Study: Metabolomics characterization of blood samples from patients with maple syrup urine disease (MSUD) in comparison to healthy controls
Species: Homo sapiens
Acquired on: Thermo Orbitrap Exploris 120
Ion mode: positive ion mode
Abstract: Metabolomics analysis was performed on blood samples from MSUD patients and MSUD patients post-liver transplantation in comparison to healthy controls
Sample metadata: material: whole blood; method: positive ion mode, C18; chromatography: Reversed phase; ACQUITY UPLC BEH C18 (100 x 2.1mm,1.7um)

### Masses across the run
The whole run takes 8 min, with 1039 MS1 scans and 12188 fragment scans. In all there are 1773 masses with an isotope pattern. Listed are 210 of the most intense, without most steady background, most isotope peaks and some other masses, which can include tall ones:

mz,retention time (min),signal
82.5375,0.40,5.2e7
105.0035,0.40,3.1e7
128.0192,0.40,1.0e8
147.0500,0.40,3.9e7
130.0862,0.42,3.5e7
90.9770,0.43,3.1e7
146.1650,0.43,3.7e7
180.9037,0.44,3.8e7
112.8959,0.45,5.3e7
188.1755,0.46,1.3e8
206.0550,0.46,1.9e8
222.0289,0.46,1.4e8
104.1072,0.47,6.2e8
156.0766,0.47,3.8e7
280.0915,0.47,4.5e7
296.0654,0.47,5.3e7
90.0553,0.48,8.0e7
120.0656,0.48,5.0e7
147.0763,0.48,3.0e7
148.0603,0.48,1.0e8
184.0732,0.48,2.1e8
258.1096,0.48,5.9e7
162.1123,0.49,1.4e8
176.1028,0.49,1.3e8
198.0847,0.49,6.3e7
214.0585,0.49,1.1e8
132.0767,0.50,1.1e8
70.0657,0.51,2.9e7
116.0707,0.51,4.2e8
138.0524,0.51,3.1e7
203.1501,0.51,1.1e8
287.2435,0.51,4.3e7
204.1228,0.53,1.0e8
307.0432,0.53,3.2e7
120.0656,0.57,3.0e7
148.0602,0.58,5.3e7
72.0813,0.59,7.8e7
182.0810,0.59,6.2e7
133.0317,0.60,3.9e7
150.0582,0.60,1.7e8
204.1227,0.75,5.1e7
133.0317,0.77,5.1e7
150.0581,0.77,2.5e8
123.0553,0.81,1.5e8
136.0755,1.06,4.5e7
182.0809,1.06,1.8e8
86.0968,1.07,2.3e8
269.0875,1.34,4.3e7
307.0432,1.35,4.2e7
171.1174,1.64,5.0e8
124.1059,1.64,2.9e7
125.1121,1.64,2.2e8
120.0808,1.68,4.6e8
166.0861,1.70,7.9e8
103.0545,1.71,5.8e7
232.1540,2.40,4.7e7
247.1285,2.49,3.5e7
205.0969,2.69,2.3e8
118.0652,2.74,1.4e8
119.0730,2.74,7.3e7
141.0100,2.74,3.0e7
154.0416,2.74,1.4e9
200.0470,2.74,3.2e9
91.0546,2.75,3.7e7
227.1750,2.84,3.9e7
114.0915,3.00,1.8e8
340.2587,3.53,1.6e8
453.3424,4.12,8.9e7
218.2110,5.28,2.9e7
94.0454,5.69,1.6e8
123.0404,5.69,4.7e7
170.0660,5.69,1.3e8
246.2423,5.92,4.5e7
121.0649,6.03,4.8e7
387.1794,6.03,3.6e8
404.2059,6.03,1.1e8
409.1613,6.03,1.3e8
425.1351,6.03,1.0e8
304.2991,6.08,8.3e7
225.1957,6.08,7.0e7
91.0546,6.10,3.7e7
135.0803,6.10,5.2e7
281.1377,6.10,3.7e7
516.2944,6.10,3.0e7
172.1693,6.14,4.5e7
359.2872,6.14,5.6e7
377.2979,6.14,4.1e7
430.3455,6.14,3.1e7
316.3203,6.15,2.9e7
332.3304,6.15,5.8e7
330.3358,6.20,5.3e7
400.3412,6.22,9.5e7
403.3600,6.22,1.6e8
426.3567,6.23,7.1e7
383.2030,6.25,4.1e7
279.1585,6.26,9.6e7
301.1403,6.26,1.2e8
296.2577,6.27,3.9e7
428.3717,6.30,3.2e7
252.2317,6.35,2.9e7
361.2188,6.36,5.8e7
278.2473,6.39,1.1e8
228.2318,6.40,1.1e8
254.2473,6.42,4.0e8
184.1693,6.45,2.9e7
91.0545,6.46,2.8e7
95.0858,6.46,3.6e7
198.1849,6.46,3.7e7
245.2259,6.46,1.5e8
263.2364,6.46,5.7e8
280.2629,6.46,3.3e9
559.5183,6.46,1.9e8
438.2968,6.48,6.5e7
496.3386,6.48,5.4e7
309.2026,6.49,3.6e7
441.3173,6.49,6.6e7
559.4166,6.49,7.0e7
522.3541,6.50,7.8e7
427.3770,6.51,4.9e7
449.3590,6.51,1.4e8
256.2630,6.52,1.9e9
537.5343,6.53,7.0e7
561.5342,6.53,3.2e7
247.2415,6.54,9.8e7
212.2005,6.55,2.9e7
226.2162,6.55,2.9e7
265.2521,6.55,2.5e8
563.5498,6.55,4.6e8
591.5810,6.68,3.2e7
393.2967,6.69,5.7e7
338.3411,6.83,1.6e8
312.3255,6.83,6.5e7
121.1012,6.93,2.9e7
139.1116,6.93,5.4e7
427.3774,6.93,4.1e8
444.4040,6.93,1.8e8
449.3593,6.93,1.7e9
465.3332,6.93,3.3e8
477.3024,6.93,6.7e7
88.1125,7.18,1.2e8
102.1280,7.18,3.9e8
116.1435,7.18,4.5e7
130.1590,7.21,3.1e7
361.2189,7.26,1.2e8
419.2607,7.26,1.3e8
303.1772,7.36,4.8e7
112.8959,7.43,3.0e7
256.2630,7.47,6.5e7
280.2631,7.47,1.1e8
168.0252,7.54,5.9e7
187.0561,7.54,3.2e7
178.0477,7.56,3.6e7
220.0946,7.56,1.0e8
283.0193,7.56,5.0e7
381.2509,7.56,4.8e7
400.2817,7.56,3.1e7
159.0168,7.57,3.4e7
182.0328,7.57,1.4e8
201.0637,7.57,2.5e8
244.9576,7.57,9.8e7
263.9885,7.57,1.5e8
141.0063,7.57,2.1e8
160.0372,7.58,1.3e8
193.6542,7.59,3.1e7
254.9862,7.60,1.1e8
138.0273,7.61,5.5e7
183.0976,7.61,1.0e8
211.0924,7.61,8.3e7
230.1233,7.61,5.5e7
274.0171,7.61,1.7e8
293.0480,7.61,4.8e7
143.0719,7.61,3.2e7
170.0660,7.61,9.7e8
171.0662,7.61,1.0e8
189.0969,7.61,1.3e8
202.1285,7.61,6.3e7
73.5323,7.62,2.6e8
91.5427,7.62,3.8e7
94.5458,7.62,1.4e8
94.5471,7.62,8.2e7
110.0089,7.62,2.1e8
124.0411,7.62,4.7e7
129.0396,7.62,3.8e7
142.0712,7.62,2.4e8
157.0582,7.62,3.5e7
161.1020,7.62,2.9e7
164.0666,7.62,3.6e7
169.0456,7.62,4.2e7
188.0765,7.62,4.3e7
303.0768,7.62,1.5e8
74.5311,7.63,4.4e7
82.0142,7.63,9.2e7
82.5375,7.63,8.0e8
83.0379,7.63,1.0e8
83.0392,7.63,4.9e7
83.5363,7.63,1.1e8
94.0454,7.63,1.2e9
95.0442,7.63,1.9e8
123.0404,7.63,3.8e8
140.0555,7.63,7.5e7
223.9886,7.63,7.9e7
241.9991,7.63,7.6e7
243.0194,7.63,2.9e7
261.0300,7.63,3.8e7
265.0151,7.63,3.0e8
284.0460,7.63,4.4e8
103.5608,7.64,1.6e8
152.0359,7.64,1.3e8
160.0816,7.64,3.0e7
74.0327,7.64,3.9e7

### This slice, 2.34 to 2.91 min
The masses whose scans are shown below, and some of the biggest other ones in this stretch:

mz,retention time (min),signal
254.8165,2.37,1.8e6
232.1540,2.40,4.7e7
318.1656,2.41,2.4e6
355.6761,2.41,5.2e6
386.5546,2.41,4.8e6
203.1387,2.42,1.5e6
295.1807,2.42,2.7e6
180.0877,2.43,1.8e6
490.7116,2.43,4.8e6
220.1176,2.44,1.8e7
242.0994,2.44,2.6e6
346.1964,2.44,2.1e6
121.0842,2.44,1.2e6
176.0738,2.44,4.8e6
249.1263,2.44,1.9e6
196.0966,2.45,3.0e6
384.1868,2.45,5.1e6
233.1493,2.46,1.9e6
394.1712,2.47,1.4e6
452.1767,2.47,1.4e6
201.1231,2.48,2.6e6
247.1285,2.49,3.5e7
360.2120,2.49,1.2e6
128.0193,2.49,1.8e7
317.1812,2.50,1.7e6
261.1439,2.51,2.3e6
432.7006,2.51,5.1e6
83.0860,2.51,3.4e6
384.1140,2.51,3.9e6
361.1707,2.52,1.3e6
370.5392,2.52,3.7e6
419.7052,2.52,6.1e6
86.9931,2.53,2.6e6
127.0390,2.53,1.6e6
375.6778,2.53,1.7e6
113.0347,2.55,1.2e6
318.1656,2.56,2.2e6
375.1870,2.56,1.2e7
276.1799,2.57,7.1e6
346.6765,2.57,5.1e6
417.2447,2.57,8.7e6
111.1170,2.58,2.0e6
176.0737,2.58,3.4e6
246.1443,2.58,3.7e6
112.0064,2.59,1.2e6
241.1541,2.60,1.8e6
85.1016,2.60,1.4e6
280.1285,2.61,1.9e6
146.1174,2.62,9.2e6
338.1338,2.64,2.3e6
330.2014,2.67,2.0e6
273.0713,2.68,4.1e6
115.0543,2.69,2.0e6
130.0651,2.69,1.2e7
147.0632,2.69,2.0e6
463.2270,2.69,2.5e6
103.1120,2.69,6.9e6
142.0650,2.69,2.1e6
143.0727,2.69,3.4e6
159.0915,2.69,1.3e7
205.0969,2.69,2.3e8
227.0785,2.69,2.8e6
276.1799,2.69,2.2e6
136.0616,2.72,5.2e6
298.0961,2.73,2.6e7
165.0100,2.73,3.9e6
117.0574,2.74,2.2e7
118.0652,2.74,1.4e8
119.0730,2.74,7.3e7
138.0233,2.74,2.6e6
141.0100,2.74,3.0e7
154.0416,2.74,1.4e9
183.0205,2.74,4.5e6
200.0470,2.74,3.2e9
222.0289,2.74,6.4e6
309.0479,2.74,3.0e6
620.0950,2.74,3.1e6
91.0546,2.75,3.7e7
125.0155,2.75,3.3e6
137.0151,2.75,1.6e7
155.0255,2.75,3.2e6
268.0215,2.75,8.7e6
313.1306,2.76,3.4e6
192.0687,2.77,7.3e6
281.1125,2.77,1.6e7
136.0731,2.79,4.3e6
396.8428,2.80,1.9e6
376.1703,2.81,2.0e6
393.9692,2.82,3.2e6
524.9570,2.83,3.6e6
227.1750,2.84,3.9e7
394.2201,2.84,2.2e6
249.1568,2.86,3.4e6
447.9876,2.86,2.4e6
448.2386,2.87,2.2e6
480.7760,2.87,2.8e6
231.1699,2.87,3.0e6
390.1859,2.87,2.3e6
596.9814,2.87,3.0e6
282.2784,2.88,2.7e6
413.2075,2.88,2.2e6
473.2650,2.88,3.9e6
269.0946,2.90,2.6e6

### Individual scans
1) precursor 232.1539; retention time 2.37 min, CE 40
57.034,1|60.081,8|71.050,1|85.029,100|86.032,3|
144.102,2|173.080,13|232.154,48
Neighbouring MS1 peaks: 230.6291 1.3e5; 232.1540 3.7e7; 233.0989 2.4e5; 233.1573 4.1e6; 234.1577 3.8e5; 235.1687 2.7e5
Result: CAR 4:0, C11H21NO4, [M+H]+ (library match).
Annotated peaks:
60.081 = C3H10N+
71.050 = C4H7O+
85.029 = C4H5O2+
144.102 = C7H14NO2+ (C4H8O2 lost)
173.080 = C8H13O4+ (C3H9N lost)
232.154 = precursor

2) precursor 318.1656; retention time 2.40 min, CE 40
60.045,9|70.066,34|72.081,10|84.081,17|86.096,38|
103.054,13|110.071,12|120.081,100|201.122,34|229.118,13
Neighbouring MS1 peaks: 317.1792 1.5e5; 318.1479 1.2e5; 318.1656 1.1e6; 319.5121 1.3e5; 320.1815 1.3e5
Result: C13H24N3O6+; most likely C13H23N3O6 as [M+H]+. No structure assigned. Likely class: Polypeptides.
Annotated peaks:
60.045 = C2H6NO+
70.066 = C4H8N+
72.081 = C4H10N+
84.081 = C5H10N+
86.096 = C5H12N+
103.054 = C8H7+
110.071 = C5H8N3+
120.081 = C8H10N+
229.118 = C10H17N2O4+ (C3H7NO2 lost)

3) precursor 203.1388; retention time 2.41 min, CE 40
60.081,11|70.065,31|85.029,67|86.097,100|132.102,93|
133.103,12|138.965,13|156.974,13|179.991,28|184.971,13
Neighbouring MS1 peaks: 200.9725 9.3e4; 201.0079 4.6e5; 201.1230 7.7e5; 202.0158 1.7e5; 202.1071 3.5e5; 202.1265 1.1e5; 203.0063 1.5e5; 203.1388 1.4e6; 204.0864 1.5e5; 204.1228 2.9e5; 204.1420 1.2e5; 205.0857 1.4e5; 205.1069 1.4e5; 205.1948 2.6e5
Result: The ion is C9H19N2O3+. Likely class: Carboxylic acids and derivatives.
Annotated peaks:
60.081 = C3H10N+
70.065 = C4H8N+
85.029 = C4H5O2+
86.097 = C5H12N+
132.102 = C6H14NO2+ (C3H5NO lost)

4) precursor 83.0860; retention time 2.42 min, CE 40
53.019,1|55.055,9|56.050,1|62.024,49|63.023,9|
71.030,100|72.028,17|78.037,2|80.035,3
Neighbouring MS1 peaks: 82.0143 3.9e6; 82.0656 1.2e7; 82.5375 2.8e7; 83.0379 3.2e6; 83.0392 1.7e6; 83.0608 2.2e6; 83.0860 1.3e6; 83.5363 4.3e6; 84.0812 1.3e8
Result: Small ions: 55.055 C4H7+. The spectrum may be mixed.

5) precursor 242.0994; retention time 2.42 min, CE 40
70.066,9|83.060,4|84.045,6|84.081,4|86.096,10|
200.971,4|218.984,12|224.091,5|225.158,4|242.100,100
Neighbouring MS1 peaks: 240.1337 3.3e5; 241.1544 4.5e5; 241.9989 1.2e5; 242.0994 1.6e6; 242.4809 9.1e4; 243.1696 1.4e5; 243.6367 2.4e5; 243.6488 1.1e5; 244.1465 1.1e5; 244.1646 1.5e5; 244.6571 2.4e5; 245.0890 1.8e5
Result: C9H17NNaO5+; most likely C9H17NO5 as [M+Na]+. No structure assigned.
Candidates for C9H17NO5 [M+Na]+, with the chance of each:
pantothenic acid, CC(C)(CO)C(O)C(=O)NCCC(=O)O: 42%
not listed: 58%
Annotated peaks:
70.066 = C4H8N+
84.045 = C4H6NO+
84.081 = C5H10N+
86.096 = C5H12N+
242.100 = precursor

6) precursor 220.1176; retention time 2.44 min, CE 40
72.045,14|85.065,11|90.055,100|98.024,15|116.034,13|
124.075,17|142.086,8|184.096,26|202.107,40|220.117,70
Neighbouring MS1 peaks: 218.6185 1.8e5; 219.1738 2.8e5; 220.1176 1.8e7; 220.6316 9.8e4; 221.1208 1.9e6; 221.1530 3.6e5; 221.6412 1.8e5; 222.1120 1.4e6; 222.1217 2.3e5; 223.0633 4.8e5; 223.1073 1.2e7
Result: Appears at about the same time as scan 5, and together they fit one molecule, C9H17NO5, as [M+Na]+ there and [M+H]+ here. [M+H]+, C9H17NO5, CC(C)(CO)C(O)C(=O)NCCC(=O)O, pantothenic acid [level 2]. (Organic oxygen compounds / Organooxygen compounds).
Annotated peaks:
72.045 = C3H6NO+
85.065 = C5H9O+
90.055 = C3H8NO2+
98.024 = C4H4NO2+
116.034 = C4H6NO3+ from *C(=O)NCCC(=O)O
124.075 = C7H10NO+
142.086 = C7H12NO2+ (C2H6O3 lost)
184.096 = C9H14NO3+ (2 H2O lost)
202.107 = C9H16NO4+ (H2O lost)
220.117 = precursor

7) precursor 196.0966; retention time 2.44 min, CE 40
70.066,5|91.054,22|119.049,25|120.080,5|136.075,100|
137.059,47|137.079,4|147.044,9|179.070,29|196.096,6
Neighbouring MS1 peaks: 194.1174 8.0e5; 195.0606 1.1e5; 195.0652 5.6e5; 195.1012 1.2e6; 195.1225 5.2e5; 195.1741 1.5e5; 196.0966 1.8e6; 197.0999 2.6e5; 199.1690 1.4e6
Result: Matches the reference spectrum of Tyrosine methyl ester. Formula C10H13NO3, ion [M+H]+, structure COC(=O)C(N)Cc1ccc(O)cc1. Regioisomers cannot be ruled out by MS2.
Annotated peaks:
91.054 = C7H7+ benzyl/tropylium
119.049 = C8H7O+ (C2H7NO2 lost)
136.075 = C8H10NO+ tyrosine immonium
137.059 = C8H9O2+ (C2H5NO lost)
147.044 = C9H7O2+
179.070 = C10H11O3+ (NH3 lost)
196.096 = precursor

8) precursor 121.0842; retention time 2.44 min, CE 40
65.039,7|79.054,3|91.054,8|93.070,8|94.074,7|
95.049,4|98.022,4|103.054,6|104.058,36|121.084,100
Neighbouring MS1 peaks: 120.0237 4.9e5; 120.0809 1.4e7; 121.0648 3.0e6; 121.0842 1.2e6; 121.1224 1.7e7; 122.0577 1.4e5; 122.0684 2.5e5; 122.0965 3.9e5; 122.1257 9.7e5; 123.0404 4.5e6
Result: The ion is C8H10N+. What was isolated is the M+1 isotope of that ion. The spectrum may be mixed.

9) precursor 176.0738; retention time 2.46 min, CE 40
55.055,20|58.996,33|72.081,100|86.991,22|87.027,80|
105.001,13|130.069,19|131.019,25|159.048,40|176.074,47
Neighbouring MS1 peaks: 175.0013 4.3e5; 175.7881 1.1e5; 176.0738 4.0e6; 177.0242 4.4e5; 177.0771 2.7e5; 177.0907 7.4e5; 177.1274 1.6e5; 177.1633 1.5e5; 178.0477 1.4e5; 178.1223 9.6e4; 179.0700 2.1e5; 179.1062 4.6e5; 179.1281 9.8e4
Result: C7H14NO2S+; most likely C7H13NO2S as [M+H]+. No structure assigned. Likely class: Carboxylic acids and derivatives.
Candidates for C7H13NO2S [M+H]+, with the chance of each:
2-propan-2-yl-1,3-thiazolidine-4-carboxylic acid, CC(C)C1NC(C(=O)O)CS1: 8%
2-propyl-1,3-thiazolidine-4-carboxylic acid, CCCC1NC(C(=O)O)CS1: 8%
not listed: 84%
Annotated peaks:
55.055 = C4H7+
58.996 = C2H3S+
72.081 = C4H10N+
86.991 = C3H3OS+ (C4H11NO lost)
87.027 = C4H7S+ (C3H7NO2 lost)
105.001 = C3H5O2S+ (C4H9N lost)
130.069 = C6H12NS+ (CH2O2 lost)
159.048 = C7H11O2S+ (NH3 lost)
176.074 = precursor

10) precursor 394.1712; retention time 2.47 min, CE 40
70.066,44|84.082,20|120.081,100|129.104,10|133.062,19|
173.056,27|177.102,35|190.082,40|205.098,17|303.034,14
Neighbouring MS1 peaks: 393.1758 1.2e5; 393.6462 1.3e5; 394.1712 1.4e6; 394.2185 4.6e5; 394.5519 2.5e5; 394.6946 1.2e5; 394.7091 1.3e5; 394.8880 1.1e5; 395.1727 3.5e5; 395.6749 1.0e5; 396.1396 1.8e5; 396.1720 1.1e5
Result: C17H24N5O6+; most likely C17H23N5O6 as [M+H]+. No structure assigned. Likely class: Polypeptides.
Candidates for C17H23N5O6 [M+H]+, with the chance of each:
NCC(=O)NC(Cc1ccccc1)C(=O)NCC(=O)NC(CC(N)=O)C(=O)O (in silico): 17%
not listed: 83%
Annotated peaks:
70.066 = C4H8N+
120.081 = C8H10N+
173.056 = C6H9N2O4+
177.102 = C10H13N2O+
190.082 = C6H12N3O4+
205.098 = C11H13N2O2+

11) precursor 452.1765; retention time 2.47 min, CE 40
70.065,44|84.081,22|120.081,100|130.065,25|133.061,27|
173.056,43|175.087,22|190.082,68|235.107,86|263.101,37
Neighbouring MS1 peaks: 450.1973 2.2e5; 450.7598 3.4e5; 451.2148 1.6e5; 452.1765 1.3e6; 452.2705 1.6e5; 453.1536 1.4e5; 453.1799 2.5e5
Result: Small ions: 173.056 C6H9N2O4+, 130.065 C9H8N+, 120.081 C8H10N+, 84.081 C5H10N+, 70.065 C4H8N+. Commonly read as 130.065 (indole methylene), 120.081 (phenylalanine immonium), 84.081 (lysine or pipecolate immonium), though other structures fit. Formula candidates: C19H26N5O8+, score 0.36.

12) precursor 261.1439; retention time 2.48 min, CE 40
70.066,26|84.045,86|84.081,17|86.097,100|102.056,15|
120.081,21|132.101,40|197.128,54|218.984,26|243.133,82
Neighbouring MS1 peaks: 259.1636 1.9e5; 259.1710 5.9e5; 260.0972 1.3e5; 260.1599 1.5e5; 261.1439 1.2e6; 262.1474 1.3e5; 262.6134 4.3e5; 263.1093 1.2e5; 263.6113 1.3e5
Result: C11H21N2O5+; most likely C11H20N2O5 as [M+H]+. No structure assigned. Likely class: Carboxylic acids and derivatives.
Candidates for C11H20N2O5 [M+H]+, with the chance of each:
glutamylisoleucine, CCC(C)C(NC(=O)C(N)CCC(=O)O)C(=O)O: 43%
Glu-Leu, CC(C)CC(NC(=O)C(N)CCC(=O)O)C(=O)O: 3%
gamma-Glu-Ile, CCC(C)C(NC(=O)CCC(N)C(=O)O)C(=O)O: 3%
not listed: 51%
Annotated peaks:
70.066 = C4H8N+
84.045 = C4H6NO+
84.081 = C5H10N+
86.097 = C5H12N+
102.056 = C4H8NO2+
120.081 = C8H10N+
132.101 = C6H14NO2+
197.128 = C10H17N2O2+ (CH2O2 + H2O lost)
243.133 = C11H19N2O4+ (H2O lost)

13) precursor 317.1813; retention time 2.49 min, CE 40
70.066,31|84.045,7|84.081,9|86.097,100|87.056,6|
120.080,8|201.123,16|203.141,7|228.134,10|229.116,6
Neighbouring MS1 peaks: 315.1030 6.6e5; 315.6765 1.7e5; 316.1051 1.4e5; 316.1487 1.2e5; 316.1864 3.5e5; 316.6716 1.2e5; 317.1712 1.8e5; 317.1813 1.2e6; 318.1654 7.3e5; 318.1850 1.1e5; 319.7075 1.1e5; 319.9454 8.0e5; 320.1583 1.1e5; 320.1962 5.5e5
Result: C13H25N4O5+; most likely C13H24N4O5 as [M+H]+. No structure assigned.
Annotated peaks:
70.066 = C4H8N+
84.045 = C4H6NO+
84.081 = C5H10N+
86.097 = C5H12N+
87.056 = C3H7N2O+
120.080 = C8H10N+
201.123 = C9H17N2O3+
228.134 = C10H18N3O3+ (C3H7NO2 lost)

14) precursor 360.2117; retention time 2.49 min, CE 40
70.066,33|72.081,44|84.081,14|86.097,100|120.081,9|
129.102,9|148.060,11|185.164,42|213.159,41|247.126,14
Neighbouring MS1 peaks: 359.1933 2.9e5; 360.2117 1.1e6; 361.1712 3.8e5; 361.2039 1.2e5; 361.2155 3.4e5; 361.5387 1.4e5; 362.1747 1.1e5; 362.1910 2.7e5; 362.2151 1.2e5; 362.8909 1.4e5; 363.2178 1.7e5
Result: C16H30N3O6+; most likely C16H29N3O6 as [M+H]+. No structure assigned. Likely class: Polypeptides.
Candidates for C16H29N3O6 [M+H]+, with the chance of each:
Ile-Val-Glu, CCC(C)C(N)C(=O)NC(C(=O)NC(CCC(=O)O)C(=O)O)C(C)C: 48%
Leu-Val-Glu, CC(C)CC(N)C(=O)NC(C(=O)NC(CCC(=O)O)C(=O)O)C(C)C: 6%
Val-Ile-Glu, CCC(C)C(NC(=O)C(N)C(C)C)C(=O)NC(CCC(=O)O)C(=O)O: 4%
not listed: 42%
Annotated peaks:
70.066 = C4H8N+
72.081 = C4H10N+
84.081 = C5H10N+
86.097 = C5H12N+
120.081 = C8H10N+
129.102 = C6H13N2O+
148.060 = C5H10NO4+
185.164 = C10H21N2O+

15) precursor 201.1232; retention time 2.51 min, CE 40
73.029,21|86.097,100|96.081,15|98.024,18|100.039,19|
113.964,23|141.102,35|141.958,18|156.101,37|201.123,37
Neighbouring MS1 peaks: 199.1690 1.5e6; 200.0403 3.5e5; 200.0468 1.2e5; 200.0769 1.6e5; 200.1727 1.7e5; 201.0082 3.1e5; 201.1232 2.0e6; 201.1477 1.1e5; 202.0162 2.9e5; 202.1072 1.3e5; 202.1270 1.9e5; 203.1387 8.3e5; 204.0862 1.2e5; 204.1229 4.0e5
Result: Appears at about the same time as scan 13, whose fragments include this mass, so it may be a piece formed before the scan. From this scan alone: Best ion formula, uncertain: C9H17N2O3+.
Annotated peaks:
73.029 = C3H5O2+
86.097 = C5H12N+
96.081 = C6H10N+
98.024 = C4H4NO2+
100.039 = C4H6NO2+
141.102 = C7H13N2O+ (C2H4O2 lost)
156.101 = C8H14NO2+ (CH3NO lost)
201.123 = precursor

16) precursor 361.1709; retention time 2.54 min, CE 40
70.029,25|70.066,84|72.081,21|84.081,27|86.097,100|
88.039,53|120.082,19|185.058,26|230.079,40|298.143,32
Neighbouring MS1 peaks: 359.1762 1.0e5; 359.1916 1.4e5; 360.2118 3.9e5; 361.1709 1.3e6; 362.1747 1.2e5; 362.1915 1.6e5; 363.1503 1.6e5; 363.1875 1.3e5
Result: Tentatively Asp-Asn-Ile, CCC(C)C(NC(=O)C(CC(N)=O)NC(=O)C(N)CC(=O)O)C(=O)O or a related isomer (C14H24N4O7, [M+H]+).
Candidates for C14H24N4O7 [M+H]+, with the chance of each:
Asp-Asn-Ile, CCC(C)C(NC(=O)C(CC(N)=O)NC(=O)C(N)CC(=O)O)C(=O)O: 11%
not listed: 89%
Annotated peaks:
70.029 = C3H4NO+
70.066 = C4H8N+
72.081 = C4H10N+
84.081 = C5H10N+
86.097 = C5H12N+
88.039 = C3H6NO2+
185.058 = C10H7N3O+•
230.079 = C10H14O6+•

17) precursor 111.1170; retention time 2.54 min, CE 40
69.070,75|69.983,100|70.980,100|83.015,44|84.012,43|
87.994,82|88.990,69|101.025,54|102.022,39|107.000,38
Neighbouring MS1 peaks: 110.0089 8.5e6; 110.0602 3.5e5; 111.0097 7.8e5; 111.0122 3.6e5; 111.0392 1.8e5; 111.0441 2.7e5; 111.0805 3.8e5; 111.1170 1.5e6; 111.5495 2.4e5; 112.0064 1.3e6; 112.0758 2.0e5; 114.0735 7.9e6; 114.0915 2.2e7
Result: The ion is C8H15+. May be an in-source fragment. Much of the strong signal is not assigned to this ion. The spectrum may be mixed.

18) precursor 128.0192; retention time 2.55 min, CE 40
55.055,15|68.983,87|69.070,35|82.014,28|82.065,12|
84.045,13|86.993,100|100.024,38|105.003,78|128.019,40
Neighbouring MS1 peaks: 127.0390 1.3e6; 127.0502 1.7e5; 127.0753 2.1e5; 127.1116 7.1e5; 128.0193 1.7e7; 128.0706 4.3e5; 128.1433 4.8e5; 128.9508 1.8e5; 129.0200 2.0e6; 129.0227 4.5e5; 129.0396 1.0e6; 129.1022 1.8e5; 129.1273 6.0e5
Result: Likely magnesium adduct ion: MgC3H6NO3+.

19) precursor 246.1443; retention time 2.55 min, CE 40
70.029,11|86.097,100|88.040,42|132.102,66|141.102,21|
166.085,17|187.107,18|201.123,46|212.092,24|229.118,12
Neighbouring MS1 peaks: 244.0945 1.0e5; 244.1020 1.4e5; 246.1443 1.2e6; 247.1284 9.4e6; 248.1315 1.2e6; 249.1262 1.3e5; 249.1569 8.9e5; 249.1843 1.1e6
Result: C10H20N3O4+; most likely C10H19N3O4 as [M+H]+. No structure assigned. Likely class: Carboxylic acids and derivatives.
Candidates for C10H19N3O4 [M+H]+, with the chance of each:
Asn-Leu, CC(C)CC(NC(=O)C(N)CC(N)=O)C(=O)O: 12%
Asparaginyl-Isoleucine, CCC(C)C(NC(=O)C(N)CC(N)=O)C(=O)O: 4%
not listed: 84%
Annotated peaks:
70.029 = C3H4NO+
86.097 = C5H12N+
88.040 = C3H6NO2+
132.102 = C6H14NO2+
141.102 = C7H13N2O+
201.123 = C9H17N2O3+ (CH3NO lost)
229.118 = C10H17N2O4+ (NH3 lost)

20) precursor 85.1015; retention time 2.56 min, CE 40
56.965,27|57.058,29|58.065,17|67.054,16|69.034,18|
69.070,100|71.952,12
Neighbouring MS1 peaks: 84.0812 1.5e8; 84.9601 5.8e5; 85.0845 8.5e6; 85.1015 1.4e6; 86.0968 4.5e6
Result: Best ion formula, uncertain: C6H13+. The spectrum may be mixed.

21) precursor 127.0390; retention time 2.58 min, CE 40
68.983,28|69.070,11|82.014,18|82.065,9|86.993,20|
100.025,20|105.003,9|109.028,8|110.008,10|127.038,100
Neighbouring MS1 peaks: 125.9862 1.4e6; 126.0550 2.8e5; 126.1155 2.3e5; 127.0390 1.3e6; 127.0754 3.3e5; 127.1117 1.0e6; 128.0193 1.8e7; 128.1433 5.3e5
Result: Likely magnesium adduct ion: MgC8H7+. The spectrum may be mixed.

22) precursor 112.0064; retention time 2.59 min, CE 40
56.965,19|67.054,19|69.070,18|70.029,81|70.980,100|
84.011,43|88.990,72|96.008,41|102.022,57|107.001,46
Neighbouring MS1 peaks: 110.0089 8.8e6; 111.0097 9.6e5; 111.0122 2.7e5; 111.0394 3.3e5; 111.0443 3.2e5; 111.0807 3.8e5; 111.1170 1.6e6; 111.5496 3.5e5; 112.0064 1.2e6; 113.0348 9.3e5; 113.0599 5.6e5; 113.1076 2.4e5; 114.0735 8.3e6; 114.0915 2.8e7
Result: Likely calcium adduct ion: CaC3H6NO+.

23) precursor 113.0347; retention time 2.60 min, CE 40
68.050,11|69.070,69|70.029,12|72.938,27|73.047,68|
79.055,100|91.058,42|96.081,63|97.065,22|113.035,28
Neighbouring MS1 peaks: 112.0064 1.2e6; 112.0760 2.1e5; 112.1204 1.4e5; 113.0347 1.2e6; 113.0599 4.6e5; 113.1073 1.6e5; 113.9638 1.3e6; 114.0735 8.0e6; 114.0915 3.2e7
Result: Best ion formula, uncertain: C4H5N2O2+. Much of the strong signal is not assigned to this ion.

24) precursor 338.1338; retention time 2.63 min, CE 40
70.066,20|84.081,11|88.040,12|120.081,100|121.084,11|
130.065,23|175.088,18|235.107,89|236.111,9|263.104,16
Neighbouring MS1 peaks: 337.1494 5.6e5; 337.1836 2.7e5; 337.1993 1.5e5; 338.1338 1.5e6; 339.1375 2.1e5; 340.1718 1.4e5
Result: Likely Asp-Phe-Gly, NC(CC(=O)O)C(=O)NC(Cc1ccccc1)C(=O)NCC(=O)O or a close isomer (C15H19N3O6, [M+H]+). Likely class: Polypeptides.
Annotated peaks:
70.066 = C4H8N+
84.081 = C5H10N+
88.040 = C3H6NO2+
120.081 = C8H10N+
130.065 = C9H8N+
175.088 = C10H11N2O+
235.107 = C12H15N2O3+
263.104 = C13H15N2O4+ (C2H5NO2 lost)

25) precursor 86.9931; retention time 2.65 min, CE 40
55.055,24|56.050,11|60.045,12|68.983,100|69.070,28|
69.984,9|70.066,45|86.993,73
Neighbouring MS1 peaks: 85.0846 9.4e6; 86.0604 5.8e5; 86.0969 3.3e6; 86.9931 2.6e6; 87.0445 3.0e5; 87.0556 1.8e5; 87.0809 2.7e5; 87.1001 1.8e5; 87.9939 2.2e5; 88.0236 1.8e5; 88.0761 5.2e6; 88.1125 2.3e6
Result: Precursor loses H2O to 68.983.

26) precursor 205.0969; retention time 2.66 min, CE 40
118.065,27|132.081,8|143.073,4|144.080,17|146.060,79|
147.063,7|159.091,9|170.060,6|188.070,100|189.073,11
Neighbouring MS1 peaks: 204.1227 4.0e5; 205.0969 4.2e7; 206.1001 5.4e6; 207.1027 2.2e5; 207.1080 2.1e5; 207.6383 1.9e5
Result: [M+H]+, C11H12N2O2, NC(Cc1c[nH]c2ccccc12)C(=O)O, Tryptophan [level 2] Could also be O=C(O)CNCc1c[nH]c2ccccc12. Compound class: Indoles and derivatives.
Annotated peaks:
118.065 = C8H8N+ (C3H5NO2 lost)
132.081 = C9H10N+ (C2H3NO2 lost)
144.080 = C10H10N+ (CH3NO2 lost)
146.060 = C9H8NO+ (C2H5NO lost)
159.091 = C10H11N2+ (CH2O2 lost)
170.060 = C11H8NO+ (H2O + NH3 lost)
188.070 = C11H10NO2+ (NH3 lost)

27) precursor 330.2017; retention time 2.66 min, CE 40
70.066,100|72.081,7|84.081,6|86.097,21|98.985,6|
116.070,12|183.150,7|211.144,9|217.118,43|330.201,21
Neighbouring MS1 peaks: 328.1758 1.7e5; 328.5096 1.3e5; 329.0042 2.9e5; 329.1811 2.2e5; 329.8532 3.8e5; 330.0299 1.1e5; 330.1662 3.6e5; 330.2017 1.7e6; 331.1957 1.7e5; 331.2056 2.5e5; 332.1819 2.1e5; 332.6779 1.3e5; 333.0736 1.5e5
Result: Tentatively Ile-Pro-Thr, CCC(C)C(N)C(=O)N1CCCC1C(=O)NC(C(=O)O)C(C)O or a related isomer (C15H27N3O5, [M+H]+). Likely class: Carboxylic acids and derivatives.
Annotated peaks:
70.066 = C4H8N+
72.081 = C4H10N+
84.081 = C5H10N+
86.097 = C5H12N+
116.070 = C5H10NO2+
183.150 = C10H19N2O+
211.144 = C11H19N2O2+
217.118 = C9H17N2O4+
330.201 = precursor

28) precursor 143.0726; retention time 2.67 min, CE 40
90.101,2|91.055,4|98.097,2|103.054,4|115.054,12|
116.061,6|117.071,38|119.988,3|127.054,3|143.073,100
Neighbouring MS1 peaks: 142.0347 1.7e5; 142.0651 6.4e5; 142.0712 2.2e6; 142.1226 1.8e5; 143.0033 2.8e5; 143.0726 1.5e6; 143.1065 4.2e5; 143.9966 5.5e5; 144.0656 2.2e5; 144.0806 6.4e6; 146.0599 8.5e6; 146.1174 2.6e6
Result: Precursor loses HCN to 116.061. Small ions: 115.054 C9H7+, 103.054 C8H7+, 91.055 C7H7+.

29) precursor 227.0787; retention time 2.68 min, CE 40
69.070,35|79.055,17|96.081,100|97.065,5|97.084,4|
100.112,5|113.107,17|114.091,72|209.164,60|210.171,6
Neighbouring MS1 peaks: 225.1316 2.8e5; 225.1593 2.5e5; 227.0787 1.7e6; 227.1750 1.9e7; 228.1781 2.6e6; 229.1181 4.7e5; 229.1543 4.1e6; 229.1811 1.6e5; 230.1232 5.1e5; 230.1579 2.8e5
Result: Elutes with scan 26, and together they fit one molecule, C11H12N2O2, as [M+H]+ there and [M+Na]+ here. [M+Na]+ of C11H12N2O2; best candidate, uncertain: Tryptophan, NC(Cc1c[nH]c2ccccc12)C(=O)O. A better scan would help confirm this. The spectrum may be mixed.
Candidates for C11H12N2O2 [M+Na]+, with the chance of each:
Tryptophan, NC(Cc1c[nH]c2ccccc12)C(=O)O: 66%
not listed: 34%
Annotated peaks:
69.070 = C5H9+
79.055 = C6H7+
96.081 = C6H10N+
97.065 = C6H9O+

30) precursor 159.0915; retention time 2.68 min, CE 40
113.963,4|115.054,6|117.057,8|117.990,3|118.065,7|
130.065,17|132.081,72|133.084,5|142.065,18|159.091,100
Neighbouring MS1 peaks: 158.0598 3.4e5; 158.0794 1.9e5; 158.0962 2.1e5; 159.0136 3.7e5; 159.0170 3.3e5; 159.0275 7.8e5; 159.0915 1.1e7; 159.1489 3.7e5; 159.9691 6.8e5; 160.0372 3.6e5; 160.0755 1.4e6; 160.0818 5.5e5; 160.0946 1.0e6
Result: The ion is C10H11N2+. A better scan would help confirm this.
Candidates for C10H10N2 [M+H]+, with the chance of each:
2-(1H-indol-3-yl)ethanimine, N=CCc1c[nH]c2ccccc12: 16%
1,2,3,4-tetrahydropyrrolo[2,3-b]indole, c1ccc2c3c([nH]c2c1)NCC3: 9%
3-(aziridin-2-yl)-1H-indole, c1ccc2c(C3CN3)c[nH]c2c1: 5%
not listed: 70%
Annotated peaks:
115.054 = C9H7+ (CH4N2 lost)
117.057 = C8H7N+•
118.065 = C8H8N+ (C2H3N lost)
130.065 = C9H8N+ (CH3N lost)
132.081 = C9H10N+ (HCN lost)
142.065 = C10H8N+ (NH3 lost)
159.091 = precursor

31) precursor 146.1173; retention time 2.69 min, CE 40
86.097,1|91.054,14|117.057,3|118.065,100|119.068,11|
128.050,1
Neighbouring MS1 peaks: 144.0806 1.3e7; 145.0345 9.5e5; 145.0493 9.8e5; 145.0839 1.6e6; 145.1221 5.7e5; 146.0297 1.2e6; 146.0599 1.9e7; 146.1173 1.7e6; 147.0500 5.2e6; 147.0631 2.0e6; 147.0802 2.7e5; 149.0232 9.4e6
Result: The ion is C7H16NO2+. Much of the strong signal is not assigned to this ion. The spectrum may be mixed.

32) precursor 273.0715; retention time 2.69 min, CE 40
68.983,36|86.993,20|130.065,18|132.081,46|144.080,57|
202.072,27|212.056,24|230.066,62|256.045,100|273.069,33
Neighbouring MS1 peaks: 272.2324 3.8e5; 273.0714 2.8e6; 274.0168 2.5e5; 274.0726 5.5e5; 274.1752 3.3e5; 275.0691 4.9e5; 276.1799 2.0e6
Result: Precursor loses NH3 to 256.045, HNCO to 230.066. Formula candidates: C10H13N2O7+, score 0.82. If right, neutral C10H12N2O7, [M+H]+. Under C10H13N2O7+: assigned ions: 256.045 C10H10NO7+, 230.066 C9H12NO6+, 212.056 C9H10NO5+, 202.072 C8H12NO5+, 132.081 C9H10N+, 130.065 C9H8N+.

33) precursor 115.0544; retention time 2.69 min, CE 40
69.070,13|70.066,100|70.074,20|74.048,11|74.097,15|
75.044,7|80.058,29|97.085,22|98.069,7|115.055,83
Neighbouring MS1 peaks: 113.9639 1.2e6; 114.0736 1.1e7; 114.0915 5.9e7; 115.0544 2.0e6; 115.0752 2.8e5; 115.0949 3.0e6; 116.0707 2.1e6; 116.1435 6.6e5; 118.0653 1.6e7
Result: Unassigned. The spectrum may be mixed.

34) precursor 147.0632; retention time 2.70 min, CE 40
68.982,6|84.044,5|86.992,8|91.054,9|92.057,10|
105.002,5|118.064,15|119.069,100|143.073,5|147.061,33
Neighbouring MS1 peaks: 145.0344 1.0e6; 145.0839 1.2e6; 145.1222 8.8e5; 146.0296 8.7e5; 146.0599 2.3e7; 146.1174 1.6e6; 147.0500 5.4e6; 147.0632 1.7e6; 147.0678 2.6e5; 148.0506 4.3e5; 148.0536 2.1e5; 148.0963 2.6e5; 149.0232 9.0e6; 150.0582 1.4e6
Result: The ion is C9H8NO+. What was isolated is the M+1 isotope of that ion. The spectrum may be mixed.

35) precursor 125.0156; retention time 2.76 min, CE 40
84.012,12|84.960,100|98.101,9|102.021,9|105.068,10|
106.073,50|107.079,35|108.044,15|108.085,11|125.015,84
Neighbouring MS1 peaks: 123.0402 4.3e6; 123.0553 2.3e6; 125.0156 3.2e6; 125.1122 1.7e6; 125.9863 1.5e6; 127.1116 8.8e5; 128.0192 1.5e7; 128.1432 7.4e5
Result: No annotation.

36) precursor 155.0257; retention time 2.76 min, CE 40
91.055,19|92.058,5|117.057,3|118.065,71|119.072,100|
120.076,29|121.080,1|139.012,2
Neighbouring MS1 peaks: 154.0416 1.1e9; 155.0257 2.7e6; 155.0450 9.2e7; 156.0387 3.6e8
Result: Small ions: 91.055 C7H7+. Commonly read as 91.055 (benzyl or tropylium), though other structures fit. The spectrum may be mixed.

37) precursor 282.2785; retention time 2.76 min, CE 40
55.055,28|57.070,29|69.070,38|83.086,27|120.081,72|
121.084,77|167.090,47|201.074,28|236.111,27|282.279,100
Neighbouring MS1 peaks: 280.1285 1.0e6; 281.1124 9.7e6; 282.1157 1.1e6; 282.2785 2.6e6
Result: Best ion formula, uncertain: C18H36NO+.

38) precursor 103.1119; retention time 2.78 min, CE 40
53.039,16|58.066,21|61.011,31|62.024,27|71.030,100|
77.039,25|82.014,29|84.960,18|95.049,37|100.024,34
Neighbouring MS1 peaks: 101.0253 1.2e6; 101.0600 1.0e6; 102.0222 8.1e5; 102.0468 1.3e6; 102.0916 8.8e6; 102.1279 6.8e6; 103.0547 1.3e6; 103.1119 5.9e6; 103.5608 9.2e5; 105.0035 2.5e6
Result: Small ions: 58.066 C3H8N+.

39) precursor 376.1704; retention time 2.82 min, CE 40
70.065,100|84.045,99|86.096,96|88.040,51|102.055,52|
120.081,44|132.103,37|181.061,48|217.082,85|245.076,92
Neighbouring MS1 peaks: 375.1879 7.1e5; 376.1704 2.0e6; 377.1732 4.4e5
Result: C15H26N3O8+; most likely C15H25N3O8 as [M+H]+. No structure assigned. Likely class: Polypeptides.
Candidates for C15H25N3O8 [M+H]+, with the chance of each:
Asp-Glu-Ile, CCC(C)C(NC(=O)C(CCC(=O)O)NC(=O)C(N)CC(=O)O)C(=O)O: 12%
Asp-Glu-Leu, CC(C)CC(NC(=O)C(CCC(=O)O)NC(=O)C(N)CC(=O)O)C(=O)O: 10%
Glu-Asp-Leu, CC(C)CC(NC(=O)C(CC(=O)O)NC(=O)C(N)CCC(=O)O)C(=O)O: 3%
not listed: 75%
Annotated peaks:
70.065 = C4H8N+
84.045 = C4H6NO+
86.096 = C5H12N+
88.040 = C3H6NO2+
102.055 = C4H8NO2+
120.081 = C8H10N+
132.103 = C6H14NO2+
181.061 = C8H9N2O3+
217.082 = C8H13N2O5+
245.076 = C9H13N2O6+

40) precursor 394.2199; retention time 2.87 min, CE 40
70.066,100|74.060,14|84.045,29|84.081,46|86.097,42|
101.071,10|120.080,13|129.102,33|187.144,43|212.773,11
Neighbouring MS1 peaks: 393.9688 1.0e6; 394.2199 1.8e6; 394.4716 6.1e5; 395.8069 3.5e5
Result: Small ions: 101.071 C4H9N2O+, 86.097 C5H12N+, 84.081 C5H10N+, 84.045 C4H6NO+, 74.060 C3H8NO+, 70.066 C4H8N+. Commonly read as 86.097 (leucine or isoleucine immonium), 84.081 (lysine or pipecolate immonium), 84.045 (glutamate or glutamine fragment), though other structures fit.

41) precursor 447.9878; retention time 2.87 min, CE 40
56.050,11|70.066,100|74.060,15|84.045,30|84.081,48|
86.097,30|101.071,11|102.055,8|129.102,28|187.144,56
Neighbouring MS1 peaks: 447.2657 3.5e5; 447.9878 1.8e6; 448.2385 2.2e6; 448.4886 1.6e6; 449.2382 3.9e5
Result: Small ions: 102.055 C4H8NO2+, 101.071 C4H9N2O+, 86.097 C5H12N+, 84.081 C5H10N+, 84.045 C4H6NO+, 74.060 C3H8NO+, 70.066 C4H8N+, 56.050 C3H6N+. Commonly read as 86.097 (leucine or isoleucine immonium), 84.081 (lysine or pipecolate immonium), 84.045 (glutamate or glutamine fragment), though other structures fit. The spectrum may be mixed.

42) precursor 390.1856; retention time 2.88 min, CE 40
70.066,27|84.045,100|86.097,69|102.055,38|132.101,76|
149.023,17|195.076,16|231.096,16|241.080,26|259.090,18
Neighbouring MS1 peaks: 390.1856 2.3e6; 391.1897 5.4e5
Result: Tentatively Glu-Glu-Leu, CC(C)CC(NC(=O)C(CCC(=O)O)NC(=O)C(N)CCC(=O)O)C(=O)O or a related isomer (C16H27N3O8, [M+H]+). Likely class: Polypeptides.
Candidates for C16H27N3O8 [M+H]+, with the chance of each:
Glu-Glu-Leu, CC(C)CC(NC(=O)C(CCC(=O)O)NC(=O)C(N)CCC(=O)O)C(=O)O: 34%
Glu-Glu-Ile, CCC(C)C(NC(=O)C(CCC(=O)O)NC(=O)C(N)CCC(=O)O)C(=O)O: 10%
not listed: 56%
Annotated peaks:
70.066 = C4H8N+
84.045 = C4H6NO+
86.097 = C5H12N+
102.055 = C4H8NO2+
132.101 = C6H14NO2+
149.023 = C8H5O3+
195.076 = C9H11N2O3+

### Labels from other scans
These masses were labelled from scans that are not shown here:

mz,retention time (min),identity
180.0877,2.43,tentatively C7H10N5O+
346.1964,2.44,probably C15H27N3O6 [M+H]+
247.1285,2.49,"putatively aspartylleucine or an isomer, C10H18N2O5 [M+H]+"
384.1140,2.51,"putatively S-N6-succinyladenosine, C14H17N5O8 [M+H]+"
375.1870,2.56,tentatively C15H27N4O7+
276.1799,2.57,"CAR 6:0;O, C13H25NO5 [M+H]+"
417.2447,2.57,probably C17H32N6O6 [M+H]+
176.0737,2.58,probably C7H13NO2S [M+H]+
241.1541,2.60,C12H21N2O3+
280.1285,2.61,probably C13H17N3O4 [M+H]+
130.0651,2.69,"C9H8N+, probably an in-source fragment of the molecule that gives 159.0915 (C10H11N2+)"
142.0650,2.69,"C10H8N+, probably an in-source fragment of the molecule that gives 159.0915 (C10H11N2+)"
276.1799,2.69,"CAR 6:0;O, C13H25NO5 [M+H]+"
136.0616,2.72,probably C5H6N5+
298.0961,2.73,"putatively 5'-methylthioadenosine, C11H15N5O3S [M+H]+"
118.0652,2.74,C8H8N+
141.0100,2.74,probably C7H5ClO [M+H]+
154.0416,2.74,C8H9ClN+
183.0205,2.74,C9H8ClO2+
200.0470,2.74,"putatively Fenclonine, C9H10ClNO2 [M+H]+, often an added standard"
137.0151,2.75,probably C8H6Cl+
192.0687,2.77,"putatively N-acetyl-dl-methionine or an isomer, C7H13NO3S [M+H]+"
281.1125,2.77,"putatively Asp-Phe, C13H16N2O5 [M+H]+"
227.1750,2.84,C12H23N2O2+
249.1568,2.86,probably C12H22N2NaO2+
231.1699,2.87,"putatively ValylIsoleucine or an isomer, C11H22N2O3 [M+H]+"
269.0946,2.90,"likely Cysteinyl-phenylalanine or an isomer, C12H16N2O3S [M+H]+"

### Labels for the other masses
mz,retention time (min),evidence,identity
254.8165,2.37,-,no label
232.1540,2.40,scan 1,"putatively CAR 4:0, C11H21NO4 [M+H]+"
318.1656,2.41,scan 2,probably C13H23N3O6 [M+H]+
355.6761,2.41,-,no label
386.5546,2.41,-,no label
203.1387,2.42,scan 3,C9H19N2O3+
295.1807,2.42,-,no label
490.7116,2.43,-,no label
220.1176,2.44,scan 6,"putatively pantothenic acid, C9H17NO5 [M+H]+"
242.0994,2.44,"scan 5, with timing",probably [M+Na]+ of the molecule that gives 220.1176 (putatively pantothenic acid)
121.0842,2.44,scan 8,perhaps an isotope peak of C8H10N+
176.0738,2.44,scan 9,probably C7H13NO2S [M+H]+
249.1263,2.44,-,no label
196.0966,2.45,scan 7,"putatively Tyrosine methyl ester, C10H13NO3 [M+H]+"
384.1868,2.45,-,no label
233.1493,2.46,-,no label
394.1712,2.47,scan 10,probably C17H23N5O6 [M+H]+
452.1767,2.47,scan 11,no label
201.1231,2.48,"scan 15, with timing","C9H17N2O3+, probably an in-source fragment of the molecule that gives 317.1812 (C13H24N4O5)"
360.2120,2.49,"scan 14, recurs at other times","probably C16H29N3O6 [M+H]+ (perhaps background, or a peak's tail)"
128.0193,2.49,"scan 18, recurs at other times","probably a magnesium adduct ion (perhaps background, or a peak's tail)"
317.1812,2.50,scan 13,probably C13H24N4O5 [M+H]+
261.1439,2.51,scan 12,probably C11H20N2O5 [M+H]+
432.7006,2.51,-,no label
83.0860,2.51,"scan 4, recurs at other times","no label (perhaps background, or a peak's tail)"
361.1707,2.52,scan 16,"tentatively Asp-Asn-Ile or an isomer, C14H24N4O7 [M+H]+"
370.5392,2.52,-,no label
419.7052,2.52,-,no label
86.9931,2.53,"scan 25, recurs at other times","no label (perhaps background, or a peak's tail)"
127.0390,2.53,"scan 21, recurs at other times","probably a magnesium adduct ion (perhaps background, or a peak's tail)"
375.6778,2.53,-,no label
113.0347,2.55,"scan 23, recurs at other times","tentatively C4H5N2O2+ (the spectrum may be mixed) (perhaps background, or a peak's tail)"
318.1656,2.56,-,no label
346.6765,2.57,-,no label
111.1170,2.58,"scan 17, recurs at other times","probably C8H15+ (the spectrum may be mixed) (perhaps background, or a peak's tail)"
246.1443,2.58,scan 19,probably C10H19N3O4 [M+H]+
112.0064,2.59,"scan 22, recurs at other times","probably a calcium adduct ion (perhaps background, or a peak's tail)"
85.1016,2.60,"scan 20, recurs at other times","tentatively C6H13+ (the spectrum may be mixed) (perhaps background, or a peak's tail)"
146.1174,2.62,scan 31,probably C7H16NO2+ (the spectrum may be mixed)
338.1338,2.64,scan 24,"likely Asp-Phe-Gly or an isomer, C15H19N3O6 [M+H]+"
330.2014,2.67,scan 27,"tentatively Ile-Pro-Thr or an isomer, C15H27N3O5 [M+H]+"
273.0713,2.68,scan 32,no label
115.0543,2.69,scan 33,no label
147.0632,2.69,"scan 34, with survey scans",probably an isotope peak of 146.0599
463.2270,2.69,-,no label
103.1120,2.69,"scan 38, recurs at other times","no label (perhaps background, or a peak's tail)"
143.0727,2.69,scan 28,no label
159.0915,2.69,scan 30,probably C10H11N2+
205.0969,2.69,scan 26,"putatively Tryptophan or an isomer, C11H12N2O2 [M+H]+"
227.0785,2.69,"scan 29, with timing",probably [M+Na]+ of the molecule that gives 205.0969 (putatively Tryptophan or an isomer)
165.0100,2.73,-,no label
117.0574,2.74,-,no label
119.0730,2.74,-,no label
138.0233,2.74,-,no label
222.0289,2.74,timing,"probably [M+Na]+ of the molecule that gives 200.0470 (putatively Fenclonine), often an added standard"
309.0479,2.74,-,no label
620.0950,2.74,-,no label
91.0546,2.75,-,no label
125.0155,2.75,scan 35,no label
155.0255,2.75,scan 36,no label
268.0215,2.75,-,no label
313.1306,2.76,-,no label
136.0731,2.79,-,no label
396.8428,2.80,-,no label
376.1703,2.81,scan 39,probably C15H25N3O8 [M+H]+
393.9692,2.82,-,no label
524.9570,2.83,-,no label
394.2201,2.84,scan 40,no label
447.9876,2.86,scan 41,no label
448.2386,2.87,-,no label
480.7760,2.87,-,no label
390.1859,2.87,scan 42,"tentatively Glu-Glu-Leu or an isomer, C16H27N3O8 [M+H]+"
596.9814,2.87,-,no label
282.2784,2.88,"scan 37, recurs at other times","tentatively C18H36NO+ (perhaps background, or a peak's tail)"
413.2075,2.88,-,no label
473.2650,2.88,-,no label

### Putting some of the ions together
- At 2.44 min, 2 masses probably come from one molecule, putatively pantothenic acid (C9H17NO5): 220.1176 [M+H]+ and 242.0994 [M+Na]+.
- At 2.50 min, 2 masses probably come from one molecule, C13H24N4O5: 317.1812 [M+H]+ and 201.1231 fragment.
- At 2.69 min, 2 masses probably come from one molecule, putatively Tryptophan or an isomer (C11H12N2O2): 205.0969 [M+H]+ and 227.0785 [M+Na]+.
- At 2.74 min, 2 masses probably come from one molecule, putatively Fenclonine (C9H10ClNO2), often an added standard: 200.0470 [M+H]+ and 222.0289 [M+Na]+.